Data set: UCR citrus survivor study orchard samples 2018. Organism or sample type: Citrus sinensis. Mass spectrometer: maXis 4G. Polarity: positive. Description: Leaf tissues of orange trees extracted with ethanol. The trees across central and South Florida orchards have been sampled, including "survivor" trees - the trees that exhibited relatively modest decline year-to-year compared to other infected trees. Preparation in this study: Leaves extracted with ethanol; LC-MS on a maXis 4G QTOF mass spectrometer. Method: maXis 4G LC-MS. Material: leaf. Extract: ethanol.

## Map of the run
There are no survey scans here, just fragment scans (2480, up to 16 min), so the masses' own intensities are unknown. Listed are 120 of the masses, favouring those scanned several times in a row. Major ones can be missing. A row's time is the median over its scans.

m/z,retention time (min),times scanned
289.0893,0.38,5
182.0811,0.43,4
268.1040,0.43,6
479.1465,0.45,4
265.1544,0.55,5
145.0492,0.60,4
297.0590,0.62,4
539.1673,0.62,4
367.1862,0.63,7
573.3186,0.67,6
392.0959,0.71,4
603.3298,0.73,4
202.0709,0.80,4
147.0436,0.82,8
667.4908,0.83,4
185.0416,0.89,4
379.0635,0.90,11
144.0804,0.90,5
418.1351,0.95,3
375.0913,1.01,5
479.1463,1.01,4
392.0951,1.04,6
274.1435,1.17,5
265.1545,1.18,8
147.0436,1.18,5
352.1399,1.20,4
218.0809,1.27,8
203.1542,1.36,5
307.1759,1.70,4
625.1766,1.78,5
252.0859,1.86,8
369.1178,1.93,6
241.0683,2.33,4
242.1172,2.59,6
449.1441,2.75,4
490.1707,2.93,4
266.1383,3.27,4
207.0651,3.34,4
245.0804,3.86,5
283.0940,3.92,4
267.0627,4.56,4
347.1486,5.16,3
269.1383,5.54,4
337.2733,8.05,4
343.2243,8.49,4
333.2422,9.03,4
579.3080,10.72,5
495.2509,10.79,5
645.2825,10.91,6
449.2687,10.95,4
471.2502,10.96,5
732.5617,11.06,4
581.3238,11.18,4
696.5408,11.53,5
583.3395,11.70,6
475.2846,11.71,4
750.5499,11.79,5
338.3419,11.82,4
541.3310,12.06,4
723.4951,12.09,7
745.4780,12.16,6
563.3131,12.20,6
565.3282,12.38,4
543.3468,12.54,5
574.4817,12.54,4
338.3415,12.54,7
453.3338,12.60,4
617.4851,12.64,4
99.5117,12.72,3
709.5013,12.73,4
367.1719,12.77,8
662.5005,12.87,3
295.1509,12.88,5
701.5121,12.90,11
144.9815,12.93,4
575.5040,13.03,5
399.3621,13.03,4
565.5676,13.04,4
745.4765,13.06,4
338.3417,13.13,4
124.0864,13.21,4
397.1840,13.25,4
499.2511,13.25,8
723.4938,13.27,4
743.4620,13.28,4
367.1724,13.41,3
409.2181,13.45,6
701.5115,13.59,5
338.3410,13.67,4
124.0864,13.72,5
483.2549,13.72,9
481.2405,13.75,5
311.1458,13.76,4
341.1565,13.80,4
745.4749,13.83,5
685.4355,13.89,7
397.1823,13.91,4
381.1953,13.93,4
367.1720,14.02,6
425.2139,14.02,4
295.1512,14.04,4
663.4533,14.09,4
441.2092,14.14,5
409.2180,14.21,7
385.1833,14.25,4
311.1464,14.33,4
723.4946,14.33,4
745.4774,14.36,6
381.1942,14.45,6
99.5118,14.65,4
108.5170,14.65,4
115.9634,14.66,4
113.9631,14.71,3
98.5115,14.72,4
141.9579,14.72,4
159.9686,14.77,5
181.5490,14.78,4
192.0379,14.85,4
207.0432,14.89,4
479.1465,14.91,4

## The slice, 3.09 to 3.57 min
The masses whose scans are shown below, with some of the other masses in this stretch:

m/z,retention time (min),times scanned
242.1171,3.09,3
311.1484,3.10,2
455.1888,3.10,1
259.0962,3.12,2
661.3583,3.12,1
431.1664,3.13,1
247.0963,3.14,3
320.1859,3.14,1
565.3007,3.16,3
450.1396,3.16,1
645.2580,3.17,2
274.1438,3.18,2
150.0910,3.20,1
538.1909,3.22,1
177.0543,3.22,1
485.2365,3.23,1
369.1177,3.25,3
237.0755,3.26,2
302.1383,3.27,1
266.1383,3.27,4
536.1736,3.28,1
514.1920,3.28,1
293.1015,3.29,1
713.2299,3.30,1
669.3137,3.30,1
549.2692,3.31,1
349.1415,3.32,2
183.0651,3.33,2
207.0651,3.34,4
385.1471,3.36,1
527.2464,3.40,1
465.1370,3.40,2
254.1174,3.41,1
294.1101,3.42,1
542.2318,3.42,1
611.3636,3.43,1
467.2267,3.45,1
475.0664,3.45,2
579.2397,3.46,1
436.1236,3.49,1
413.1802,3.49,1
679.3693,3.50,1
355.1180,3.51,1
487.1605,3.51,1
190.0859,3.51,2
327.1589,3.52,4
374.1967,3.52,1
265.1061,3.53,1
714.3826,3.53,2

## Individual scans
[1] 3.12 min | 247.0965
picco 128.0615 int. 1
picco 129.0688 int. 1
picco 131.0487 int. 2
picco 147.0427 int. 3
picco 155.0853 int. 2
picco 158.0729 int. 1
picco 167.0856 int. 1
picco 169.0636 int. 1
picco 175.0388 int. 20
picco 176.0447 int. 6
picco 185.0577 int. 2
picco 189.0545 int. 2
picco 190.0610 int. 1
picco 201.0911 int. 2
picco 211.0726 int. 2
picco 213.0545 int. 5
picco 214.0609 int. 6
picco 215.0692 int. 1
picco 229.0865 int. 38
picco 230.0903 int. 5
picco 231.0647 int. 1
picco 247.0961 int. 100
[M+H]+ of C14H14O4; best candidate, uncertain: Marmesin, CC(C)(O)C1Cc2cc3ccc(=O)oc3cc2O1.

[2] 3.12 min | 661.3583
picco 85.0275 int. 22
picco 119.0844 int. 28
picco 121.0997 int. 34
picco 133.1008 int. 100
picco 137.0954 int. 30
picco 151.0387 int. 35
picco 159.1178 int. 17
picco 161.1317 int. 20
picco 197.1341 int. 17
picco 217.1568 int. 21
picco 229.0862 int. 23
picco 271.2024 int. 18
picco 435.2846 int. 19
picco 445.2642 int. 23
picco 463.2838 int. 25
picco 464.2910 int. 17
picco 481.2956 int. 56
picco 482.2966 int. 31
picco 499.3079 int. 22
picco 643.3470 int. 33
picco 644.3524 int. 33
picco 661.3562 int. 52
Tentative composition C36H53O11+.
Fragment ions:
661.3562 precursor
644.3524 C36H52O10+•
643.3470 C36H51O10+ (loss of H2O)
481.2956 C30H41O5+ (loss of C6H12O6)
464.2910 C30H40O4+•
463.2838 C30H39O4+ (loss of C6H14O7)
445.2642 C19H41O11+
229.0862 C14H13O3+
217.1568 C15H21O+
161.1317 C12H17+
151.0387 C8H7O3+
137.0954 C9H13O+
133.1008 C10H13+
119.0844 C9H11+
85.0275 C4H5O2+

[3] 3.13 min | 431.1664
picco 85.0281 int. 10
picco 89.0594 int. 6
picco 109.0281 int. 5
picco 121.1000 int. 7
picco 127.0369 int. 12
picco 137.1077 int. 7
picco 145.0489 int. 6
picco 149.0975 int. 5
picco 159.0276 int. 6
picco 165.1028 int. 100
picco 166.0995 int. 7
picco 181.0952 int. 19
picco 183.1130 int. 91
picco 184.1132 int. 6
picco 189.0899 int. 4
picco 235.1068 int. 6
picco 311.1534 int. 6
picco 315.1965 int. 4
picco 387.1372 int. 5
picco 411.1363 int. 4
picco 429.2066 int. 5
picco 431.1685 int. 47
Tentative composition C18H27N2O10+.

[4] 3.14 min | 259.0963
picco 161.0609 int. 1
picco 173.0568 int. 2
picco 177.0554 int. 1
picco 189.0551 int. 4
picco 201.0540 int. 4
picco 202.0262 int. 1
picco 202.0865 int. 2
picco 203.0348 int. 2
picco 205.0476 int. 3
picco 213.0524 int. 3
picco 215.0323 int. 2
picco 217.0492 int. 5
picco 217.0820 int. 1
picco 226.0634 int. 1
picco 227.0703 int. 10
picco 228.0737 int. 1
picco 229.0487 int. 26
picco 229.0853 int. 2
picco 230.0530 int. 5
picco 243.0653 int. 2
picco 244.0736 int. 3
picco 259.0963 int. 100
Tentative composition C15H15O4+. Another ion of the same compound would help confirm this.
Fragment ions:
259.0963 precursor
243.0653 C14H11O4+ (loss of CH4)
229.0853 C14H13O3+ (loss of CH2O)
229.0487 C13H9O4+ (loss of C2H6)
227.0703 C14H11O3+ (loss of CH4O)
217.0492 C12H9O4+ (loss of C3H6)
215.0323 C12H7O4+ (loss of C3H8)
201.0540 C12H9O3+ (loss of C3H6O)

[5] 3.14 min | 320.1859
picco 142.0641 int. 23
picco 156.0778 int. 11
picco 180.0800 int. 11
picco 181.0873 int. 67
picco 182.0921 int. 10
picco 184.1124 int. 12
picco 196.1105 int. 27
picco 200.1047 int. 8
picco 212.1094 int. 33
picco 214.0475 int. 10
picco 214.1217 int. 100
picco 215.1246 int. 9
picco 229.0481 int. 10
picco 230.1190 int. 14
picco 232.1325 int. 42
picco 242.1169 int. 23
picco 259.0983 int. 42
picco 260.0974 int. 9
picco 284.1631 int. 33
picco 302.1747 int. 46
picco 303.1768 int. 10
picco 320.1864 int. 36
C18H26NO4+; most likely C18H25NO4 as [M+H]+. No structure assigned. Class: Indoles and derivatives.
Fragment ions:
320.1864 precursor
302.1747 C18H24NO3+ (loss of H2O)
284.1631 C18H22NO2+ (loss of 2 H2O)
242.1169 C15H16NO2+
232.1325 C14H18NO2+ (loss of C4H8O2)
214.1217 C14H16NO+ (loss of C4H10O3)
184.1124 C13H14N+ (loss of C5H12O4)
142.0641 C10H8N+ (loss of C8H18O4)

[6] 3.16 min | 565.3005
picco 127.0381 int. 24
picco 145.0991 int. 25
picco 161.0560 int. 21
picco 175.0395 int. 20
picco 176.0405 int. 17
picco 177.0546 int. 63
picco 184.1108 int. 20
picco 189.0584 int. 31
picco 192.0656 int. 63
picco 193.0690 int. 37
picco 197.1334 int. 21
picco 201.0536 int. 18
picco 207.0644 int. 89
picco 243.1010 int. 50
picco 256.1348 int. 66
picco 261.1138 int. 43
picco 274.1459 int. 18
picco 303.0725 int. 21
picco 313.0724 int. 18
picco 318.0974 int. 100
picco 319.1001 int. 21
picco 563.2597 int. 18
No confident match or formula.

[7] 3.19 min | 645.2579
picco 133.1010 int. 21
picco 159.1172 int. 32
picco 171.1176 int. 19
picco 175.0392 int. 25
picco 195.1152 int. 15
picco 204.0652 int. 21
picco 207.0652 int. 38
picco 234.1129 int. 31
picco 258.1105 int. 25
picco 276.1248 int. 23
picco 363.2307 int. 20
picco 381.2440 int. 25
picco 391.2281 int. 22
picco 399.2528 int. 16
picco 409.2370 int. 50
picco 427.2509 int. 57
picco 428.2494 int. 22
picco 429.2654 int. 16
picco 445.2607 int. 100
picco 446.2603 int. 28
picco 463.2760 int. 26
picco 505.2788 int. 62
C30H45O13S+; most likely C30H44O13S as [M+H]+. No structure assigned.
Fragment ions:
429.2654 C23H41O5S+
391.2281 C23H35O3S+
381.2440 C22H37O3S+
363.2307 C25H31O2+
207.0652 C11H11O4+
195.1152 C15H15+
175.0392 C10H7O3+
159.1172 C12H15+
133.1010 C10H13+

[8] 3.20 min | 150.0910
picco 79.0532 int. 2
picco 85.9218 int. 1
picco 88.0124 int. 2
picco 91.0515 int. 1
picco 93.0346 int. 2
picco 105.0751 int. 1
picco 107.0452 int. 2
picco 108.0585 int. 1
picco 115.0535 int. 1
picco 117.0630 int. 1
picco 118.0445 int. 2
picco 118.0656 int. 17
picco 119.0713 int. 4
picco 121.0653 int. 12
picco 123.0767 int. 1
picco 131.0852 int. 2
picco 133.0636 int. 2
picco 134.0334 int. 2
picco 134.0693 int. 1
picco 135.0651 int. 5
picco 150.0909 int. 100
Tentative composition C9H12NO+. A better scan would help confirm this.
Fragment ions:
150.0909 precursor
133.0636 C9H9O+ (loss of NH3)
121.0653 C8H9O+ (loss of CH3N)
118.0656 C8H8N+ (loss of CH4O)
115.0535 C9H7+ (loss of H2O + NH3)
79.0532 C6H7+ (loss of C3H5NO)

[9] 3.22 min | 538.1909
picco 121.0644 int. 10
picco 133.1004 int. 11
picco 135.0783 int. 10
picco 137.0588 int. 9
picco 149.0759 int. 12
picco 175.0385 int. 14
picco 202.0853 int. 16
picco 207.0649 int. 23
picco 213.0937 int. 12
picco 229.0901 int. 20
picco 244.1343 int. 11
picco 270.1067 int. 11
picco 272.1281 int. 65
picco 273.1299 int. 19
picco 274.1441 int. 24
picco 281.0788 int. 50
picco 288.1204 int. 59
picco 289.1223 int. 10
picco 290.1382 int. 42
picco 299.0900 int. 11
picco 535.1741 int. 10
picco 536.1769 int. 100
Tentative composition C25H32NO12+.
Fragment ions:
299.0900 C17H15O5+
290.1382 C16H20NO4+
288.1204 C13H20O7+•
281.0788 C17H13O4+
274.1441 C16H20NO3+
272.1281 C16H18NO3+
229.0901 C7H17O8+
207.0649 C11H11O4+
202.0853 C12H12NO2+
175.0385 C10H7O3+
137.0588 C8H9O2+
133.1004 C10H13+
121.0644 C8H9O+

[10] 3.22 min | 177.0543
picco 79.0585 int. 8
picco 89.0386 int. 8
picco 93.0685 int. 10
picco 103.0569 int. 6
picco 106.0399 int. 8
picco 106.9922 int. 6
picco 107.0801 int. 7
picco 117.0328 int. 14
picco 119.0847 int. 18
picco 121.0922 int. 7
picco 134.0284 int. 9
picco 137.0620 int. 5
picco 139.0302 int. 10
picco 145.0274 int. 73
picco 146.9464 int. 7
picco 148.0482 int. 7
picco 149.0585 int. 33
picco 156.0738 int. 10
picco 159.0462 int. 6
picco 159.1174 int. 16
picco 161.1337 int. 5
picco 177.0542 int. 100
C10H9O3+; most likely C10H8O3 as [M+H]+. No structure assigned.
Fragment ions:
177.0542 precursor
149.0585 C9H9O2+ (loss of CO)
145.0274 C9H5O2+ (loss of CH4O)
117.0328 C8H5O+ (loss of C2H4O2)
89.0386 C7H5+ (loss of C3H4O3)

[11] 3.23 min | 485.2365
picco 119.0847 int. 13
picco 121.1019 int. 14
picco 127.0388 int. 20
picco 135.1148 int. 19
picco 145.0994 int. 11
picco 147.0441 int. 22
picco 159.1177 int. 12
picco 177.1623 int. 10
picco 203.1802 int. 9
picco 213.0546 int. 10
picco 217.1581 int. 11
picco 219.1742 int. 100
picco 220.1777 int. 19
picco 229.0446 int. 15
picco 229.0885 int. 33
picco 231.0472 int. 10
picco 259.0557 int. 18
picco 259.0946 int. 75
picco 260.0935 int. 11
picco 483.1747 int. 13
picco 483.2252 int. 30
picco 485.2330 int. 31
Tentative composition C24H37O10+.
Fragment ions:
485.2330 precursor
259.0946 C15H15O4+
219.1742 C15H23O+
217.1581 C15H21O+
213.0546 C13H9O3+
177.1623 C13H21+
147.0441 C9H7O2+
127.0388 C6H7O3+
119.0847 C9H11+

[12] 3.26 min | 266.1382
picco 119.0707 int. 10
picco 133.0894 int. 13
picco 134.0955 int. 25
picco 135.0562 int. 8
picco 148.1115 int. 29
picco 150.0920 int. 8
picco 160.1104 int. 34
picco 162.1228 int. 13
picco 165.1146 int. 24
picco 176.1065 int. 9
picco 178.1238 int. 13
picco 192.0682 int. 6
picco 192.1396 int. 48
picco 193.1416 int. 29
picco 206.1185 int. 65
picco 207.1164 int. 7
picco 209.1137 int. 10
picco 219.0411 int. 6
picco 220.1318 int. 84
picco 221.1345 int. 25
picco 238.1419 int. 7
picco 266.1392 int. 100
The ion is C14H20NO4+. A better scan would help confirm this.

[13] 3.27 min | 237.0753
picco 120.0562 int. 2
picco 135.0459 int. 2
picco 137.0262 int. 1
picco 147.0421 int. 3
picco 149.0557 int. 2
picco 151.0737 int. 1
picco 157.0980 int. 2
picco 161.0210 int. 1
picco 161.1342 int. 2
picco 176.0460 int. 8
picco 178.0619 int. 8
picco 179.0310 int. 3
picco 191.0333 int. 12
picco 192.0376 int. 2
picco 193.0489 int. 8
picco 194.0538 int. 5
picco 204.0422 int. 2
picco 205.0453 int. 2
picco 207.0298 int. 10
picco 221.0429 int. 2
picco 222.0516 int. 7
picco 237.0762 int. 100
The ion is C12H13O5+. A better scan would help confirm this.
Ranked candidates for C12H12O5 [M+H]+:
3,6,7-trimethoxy-1-benzofuran-2-carbaldehyde, COc1ccc2c(OC)c(C=O)oc2c1OC (12%)
6,7,8-trimethoxychromen-2-one, COc1cc2ccc(=O)oc2c(OC)c1OC (9%)
5,7,8-Trimethoxycoumarin, COc1cc(OC)c2ccc(=O)oc2c1OC (8%)
5,6,7-Trimethoxycoumarin, COc1cc2oc(=O)ccc2c(OC)c1OC (4%)
4,7,8-trimethoxychromen-2-one, COc1ccc2c(OC)cc(=O)oc2c1OC (3%)
none of these (64%)
Fragment ions:
237.0762 precursor
222.0516 C11H10O5+•
221.0429 C11H9O5+ (loss of CH4)
193.0489 C10H9O4+ (loss of C2H4O)
191.0333 C10H7O4+ (loss of C2H6O)
178.0619 C10H10O3+•
176.0460 C10H8O3+•
120.0562 C8H8O+•

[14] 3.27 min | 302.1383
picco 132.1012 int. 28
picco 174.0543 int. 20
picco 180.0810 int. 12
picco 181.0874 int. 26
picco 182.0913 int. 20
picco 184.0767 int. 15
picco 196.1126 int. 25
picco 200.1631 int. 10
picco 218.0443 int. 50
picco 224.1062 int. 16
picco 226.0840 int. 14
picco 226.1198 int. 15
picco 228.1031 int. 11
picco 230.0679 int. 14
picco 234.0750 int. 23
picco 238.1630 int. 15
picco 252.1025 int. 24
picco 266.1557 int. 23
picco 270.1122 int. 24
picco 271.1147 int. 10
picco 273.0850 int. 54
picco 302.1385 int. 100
The ion is C17H20NO4+.

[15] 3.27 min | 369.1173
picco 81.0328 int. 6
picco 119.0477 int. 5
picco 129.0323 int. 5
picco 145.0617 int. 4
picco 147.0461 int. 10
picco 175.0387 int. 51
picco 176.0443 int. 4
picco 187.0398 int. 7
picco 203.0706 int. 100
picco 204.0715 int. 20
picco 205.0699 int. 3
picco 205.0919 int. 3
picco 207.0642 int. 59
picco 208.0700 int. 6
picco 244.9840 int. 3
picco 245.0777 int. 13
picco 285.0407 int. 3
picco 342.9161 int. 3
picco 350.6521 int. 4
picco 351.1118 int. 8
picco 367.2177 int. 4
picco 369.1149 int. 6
C17H21O9+; most likely C17H20O9 as [M+H]+. No structure assigned. A better scan would help confirm this.
Fragment ions:
369.1149 precursor
207.0642 C11H11O4+ (loss of C6H10O5)
203.0706 C12H11O3+ (loss of C5H10O6)
175.0387 C10H7O3+ (loss of C7H14O6)
129.0323 C9H5O+
81.0328 C5H5O+

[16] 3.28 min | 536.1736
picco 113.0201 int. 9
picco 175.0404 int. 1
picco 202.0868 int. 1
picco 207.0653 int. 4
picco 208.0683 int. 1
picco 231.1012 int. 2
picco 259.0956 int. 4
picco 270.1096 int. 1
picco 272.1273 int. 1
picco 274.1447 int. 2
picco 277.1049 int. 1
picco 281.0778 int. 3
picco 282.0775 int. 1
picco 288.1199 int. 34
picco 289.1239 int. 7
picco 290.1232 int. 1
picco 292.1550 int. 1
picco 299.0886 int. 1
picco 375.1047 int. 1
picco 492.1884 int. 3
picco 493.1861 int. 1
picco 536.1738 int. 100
Tentative composition C23H31NNaO12+. A better scan would help confirm this.
Fragment ions:
536.1738 precursor
288.1199 C14H19NNaO4+
281.0778 C15H14NaO4+
270.1096 C14H17NNaO3+
259.0956 C15H15O4+
231.1012 C14H15O3+
207.0653 C11H11O4+
113.0201 C3H6NaO3+

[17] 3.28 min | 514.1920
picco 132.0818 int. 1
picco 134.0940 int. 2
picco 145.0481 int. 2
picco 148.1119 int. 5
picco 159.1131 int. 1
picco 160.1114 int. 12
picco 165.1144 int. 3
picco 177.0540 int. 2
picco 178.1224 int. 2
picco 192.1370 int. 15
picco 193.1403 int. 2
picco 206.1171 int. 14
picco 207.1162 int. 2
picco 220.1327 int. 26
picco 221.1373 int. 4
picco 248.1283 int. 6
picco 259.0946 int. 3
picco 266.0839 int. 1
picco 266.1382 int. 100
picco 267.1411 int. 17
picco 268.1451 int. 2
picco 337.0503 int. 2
Tentative composition C23H32NO12+. Another ion of the same compound would help confirm this.
Fragment ions:
266.1382 C14H20NO4+
248.1283 C14H18NO3+
220.1327 C13H18NO2+
206.1171 C12H16NO2+
192.1370 C12H18NO+
160.1114 C11H14N+
148.1119 C10H14N+

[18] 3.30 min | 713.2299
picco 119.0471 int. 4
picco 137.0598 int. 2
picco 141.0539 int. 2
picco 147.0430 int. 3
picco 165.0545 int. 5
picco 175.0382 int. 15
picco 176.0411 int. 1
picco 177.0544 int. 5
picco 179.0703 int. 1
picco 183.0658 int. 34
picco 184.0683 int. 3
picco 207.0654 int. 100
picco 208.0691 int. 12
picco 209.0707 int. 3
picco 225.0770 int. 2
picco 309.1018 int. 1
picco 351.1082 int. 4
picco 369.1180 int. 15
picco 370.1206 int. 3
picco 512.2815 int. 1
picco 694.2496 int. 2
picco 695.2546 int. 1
The ion is C32H41O18+.
Fragment ions:
369.1180 C17H21O9+
207.0654 C11H11O4+
177.0544 C10H9O3+
175.0382 C10H7O3+
165.0545 C9H9O3+

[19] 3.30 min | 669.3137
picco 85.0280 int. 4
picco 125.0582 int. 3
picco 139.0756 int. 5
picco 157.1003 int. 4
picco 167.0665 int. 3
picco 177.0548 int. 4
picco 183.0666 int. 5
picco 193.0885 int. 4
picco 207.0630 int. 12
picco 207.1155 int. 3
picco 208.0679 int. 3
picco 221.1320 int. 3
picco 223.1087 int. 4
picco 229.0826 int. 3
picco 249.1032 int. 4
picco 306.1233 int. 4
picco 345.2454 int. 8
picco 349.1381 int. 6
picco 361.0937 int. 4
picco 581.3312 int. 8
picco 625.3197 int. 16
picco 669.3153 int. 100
Small ions: 157.1003 C12H13+, 139.0756 C8H11O2+, 85.0280 C4H5O2+.

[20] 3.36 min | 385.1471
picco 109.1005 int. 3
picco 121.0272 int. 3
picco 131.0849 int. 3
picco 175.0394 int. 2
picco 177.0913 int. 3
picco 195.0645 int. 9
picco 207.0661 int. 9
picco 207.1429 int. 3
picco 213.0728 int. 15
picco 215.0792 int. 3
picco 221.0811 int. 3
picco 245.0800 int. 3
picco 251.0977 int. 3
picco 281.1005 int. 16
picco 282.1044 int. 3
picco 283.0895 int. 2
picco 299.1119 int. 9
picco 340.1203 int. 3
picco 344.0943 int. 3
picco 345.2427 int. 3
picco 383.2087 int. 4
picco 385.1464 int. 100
Tentative composition C16H26NaO9+.

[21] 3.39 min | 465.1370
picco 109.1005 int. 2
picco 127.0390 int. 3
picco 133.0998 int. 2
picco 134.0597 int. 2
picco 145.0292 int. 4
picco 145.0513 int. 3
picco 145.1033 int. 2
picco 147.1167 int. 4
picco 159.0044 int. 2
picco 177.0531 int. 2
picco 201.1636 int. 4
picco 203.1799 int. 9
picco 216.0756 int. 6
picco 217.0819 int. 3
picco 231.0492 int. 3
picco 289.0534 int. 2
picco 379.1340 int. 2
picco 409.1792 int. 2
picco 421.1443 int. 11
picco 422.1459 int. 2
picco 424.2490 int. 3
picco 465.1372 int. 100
Tentative composition C20H26NaO11+.
Fragment ions:
465.1372 precursor
421.1443 C19H26NaO9+ (loss of CO2)
379.1340 C17H24NaO8+ (loss of C3H2O3)
231.0492 C9H11O7+
217.0819 C11H14NaO3+
216.0756 C11H13NaO3+•
201.1636 C15H21+
177.0531 C10H9O3+
159.0044 C7H4NaO3+
147.1167 C11H15+
133.0998 C10H13+
127.0390 C6H7O3+
109.1005 C8H13+

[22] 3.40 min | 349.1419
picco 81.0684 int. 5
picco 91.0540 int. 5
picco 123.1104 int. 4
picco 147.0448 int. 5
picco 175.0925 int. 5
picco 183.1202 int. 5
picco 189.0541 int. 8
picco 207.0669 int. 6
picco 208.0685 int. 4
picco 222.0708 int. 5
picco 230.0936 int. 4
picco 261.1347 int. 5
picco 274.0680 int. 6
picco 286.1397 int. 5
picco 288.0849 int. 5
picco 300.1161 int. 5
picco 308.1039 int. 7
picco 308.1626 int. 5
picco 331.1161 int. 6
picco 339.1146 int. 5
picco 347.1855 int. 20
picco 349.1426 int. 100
Small ions: 91.0540 C7H7+. Commonly read as 91.0540 (benzyl or tropylium), though other structures fit.

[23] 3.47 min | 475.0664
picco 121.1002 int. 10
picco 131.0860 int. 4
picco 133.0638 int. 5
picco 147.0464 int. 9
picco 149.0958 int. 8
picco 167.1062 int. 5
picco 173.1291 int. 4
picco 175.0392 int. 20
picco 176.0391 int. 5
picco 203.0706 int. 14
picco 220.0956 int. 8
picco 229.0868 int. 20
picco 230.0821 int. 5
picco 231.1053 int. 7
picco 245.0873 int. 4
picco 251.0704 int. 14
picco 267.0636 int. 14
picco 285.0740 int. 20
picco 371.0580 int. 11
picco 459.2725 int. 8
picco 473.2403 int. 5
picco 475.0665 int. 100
Small ions: 149.0958 C10H13O+, 121.1002 C9H13+.

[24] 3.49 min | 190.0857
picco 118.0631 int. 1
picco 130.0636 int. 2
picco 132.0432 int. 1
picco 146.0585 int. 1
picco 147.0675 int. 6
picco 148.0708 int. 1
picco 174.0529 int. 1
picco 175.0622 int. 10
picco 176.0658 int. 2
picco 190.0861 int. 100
C11H12NO2+; most likely C11H11NO2 as [M+H]+. No structure assigned.
Fragment ions:
190.0861 precursor
175.0622 C10H9NO2+•
147.0675 C9H9NO+•
132.0432 C8H6NO+ (loss of C3H6O)

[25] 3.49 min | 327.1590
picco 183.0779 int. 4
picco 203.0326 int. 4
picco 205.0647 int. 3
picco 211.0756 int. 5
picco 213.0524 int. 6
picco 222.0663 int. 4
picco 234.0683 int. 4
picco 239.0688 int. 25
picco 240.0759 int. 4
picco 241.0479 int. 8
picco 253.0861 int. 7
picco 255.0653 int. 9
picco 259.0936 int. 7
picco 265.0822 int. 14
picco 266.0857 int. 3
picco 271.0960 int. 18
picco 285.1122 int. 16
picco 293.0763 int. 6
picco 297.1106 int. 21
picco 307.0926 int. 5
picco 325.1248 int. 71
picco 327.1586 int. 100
C20H23O4+; most likely C20H22O4 as [M+H]+. No structure assigned.
Ranked candidates for C20H22O4 [M+H]+:
Dentatin, C=CC(C)(C)c1c2c(c(OC)c3ccc(=O)oc13)C=CC(C)(C)O2 (14%)
C=CC(C)(C)c1c(OC)c2c(c3ccc(=O)oc13)OC(C)(C)C=C2 (14%)
none of these (72%)
Fragment ions:
327.1586 precursor
297.1106 C18H17O4+ (loss of C2H6)
285.1122 C17H17O4+ (loss of C3H6)
271.0960 C16H15O4+ (loss of C4H8)
255.0653 C15H11O4+ (loss of C5H12)
253.0861 C16H13O3+ (loss of C4H10O)
241.0479 C14H9O4+ (loss of C6H14)
239.0688 C15H11O3+ (loss of C5H12O)
211.0756 C14H11O2+ (loss of C6H12O2)
203.0326 C11H7O4+ (loss of C9H16)

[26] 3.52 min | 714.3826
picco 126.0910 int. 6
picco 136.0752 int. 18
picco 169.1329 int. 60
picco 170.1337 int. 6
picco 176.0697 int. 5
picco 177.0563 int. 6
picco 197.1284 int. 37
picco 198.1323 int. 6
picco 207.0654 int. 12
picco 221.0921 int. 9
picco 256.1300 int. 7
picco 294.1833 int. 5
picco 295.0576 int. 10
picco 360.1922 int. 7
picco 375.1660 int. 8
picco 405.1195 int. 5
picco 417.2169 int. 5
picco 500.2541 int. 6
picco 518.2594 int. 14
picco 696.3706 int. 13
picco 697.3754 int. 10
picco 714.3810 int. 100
C35H52N7O9+; most likely C35H51N7O9 as [M+H]+. No structure assigned. Class: Carboxylic acids and derivatives.
Ranked candidates for C35H51N7O9 [M+H]+:
CC(C)C1NC(=O)C2CCCN2C(=O)C(C(C)C)NC(=O)C2CCCN2C(=O)C(C(C)O)NC(=O)CNC(=O)C(Cc2ccc(O)cc2)NC1=O (in silico) (21%)
none of these (79%)
Fragment ions:
714.3810 precursor
697.3754 C35H51N7O8+•
696.3706 C35H50N7O8+ (loss of H2O)
518.2594 C25H36N5O7+ (loss of C10H16N2O2)
417.2169 C26H29N2O3+
375.1660 C18H23N4O5+
294.1833 C20H24NO+
256.1300 C12H14N7+
221.0921 C11H13N2O3+
197.1284 C10H17N2O2+
176.0697 C10H10NO2+
169.1329 C9H17N2O+
136.0752 C8H10NO+
126.0910 C7H12NO+

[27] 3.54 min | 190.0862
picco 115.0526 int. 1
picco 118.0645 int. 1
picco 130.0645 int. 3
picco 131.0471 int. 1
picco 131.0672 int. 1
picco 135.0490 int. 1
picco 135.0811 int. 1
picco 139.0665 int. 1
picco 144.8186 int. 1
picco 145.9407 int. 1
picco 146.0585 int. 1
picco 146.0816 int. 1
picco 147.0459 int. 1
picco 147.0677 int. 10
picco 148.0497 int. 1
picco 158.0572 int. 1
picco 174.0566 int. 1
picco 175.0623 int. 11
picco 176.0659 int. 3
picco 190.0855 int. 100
Tentative composition C11H12NO2+. The call may need more than this one scan.
Fragment ions:
190.0855 precursor
175.0623 C10H9NO2+•
147.0677 C9H9NO+•
130.0645 C9H8N+ (loss of C2H4O2)
118.0645 C8H8N+ (loss of C3H4O2)

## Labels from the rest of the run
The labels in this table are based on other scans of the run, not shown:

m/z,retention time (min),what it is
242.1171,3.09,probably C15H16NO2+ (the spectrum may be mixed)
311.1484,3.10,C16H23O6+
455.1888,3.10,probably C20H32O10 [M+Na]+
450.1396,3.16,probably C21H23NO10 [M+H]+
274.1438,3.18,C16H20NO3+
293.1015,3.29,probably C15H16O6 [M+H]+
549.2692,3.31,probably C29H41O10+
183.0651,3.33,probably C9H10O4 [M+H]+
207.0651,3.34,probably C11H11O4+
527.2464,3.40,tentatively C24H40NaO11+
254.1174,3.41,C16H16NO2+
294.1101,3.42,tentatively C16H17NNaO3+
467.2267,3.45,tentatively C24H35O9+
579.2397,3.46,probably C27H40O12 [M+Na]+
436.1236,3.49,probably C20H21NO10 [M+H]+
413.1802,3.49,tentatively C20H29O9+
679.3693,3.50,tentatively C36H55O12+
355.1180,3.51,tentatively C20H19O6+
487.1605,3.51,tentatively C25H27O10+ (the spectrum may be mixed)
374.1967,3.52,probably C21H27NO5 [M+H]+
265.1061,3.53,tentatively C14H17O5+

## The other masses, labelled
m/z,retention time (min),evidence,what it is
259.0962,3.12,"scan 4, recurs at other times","tentatively C15H15O4+ (perhaps background, or a peak's tail)"
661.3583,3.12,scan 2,tentatively C36H53O11+
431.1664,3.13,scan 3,tentatively C18H27N2O10+
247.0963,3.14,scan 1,"tentatively Marmesin, C14H14O4 [M+H]+"
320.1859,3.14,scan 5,probably C18H25NO4 [M+H]+
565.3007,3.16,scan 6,unknown
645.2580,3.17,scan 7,probably C30H44O13S [M+H]+
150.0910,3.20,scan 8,tentatively C9H12NO+
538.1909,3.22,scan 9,tentatively C25H32NO12+
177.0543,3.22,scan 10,probably C10H8O3 [M+H]+
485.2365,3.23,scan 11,tentatively C24H37O10+
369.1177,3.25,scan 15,probably C17H20O9 [M+H]+
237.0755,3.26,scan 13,probably C12H13O5+
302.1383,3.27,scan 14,probably C17H20NO4+
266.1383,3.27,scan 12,probably C14H20NO4+
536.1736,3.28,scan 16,tentatively C23H31NNaO12+
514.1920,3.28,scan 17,tentatively C23H32NO12+
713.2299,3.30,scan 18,C32H41O18+
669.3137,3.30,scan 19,unknown
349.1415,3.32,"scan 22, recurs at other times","unknown (perhaps background, or a peak's tail)"
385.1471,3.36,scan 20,tentatively C16H26NaO9+
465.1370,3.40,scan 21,tentatively C20H26NaO11+
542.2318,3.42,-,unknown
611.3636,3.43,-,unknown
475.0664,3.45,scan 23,unknown
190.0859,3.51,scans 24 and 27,probably C11H11NO2 [M+H]+
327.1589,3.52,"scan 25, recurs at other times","probably C20H22O4 [M+H]+ (perhaps background, or a peak's tail)"
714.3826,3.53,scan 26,probably C35H51N7O9 [M+H]+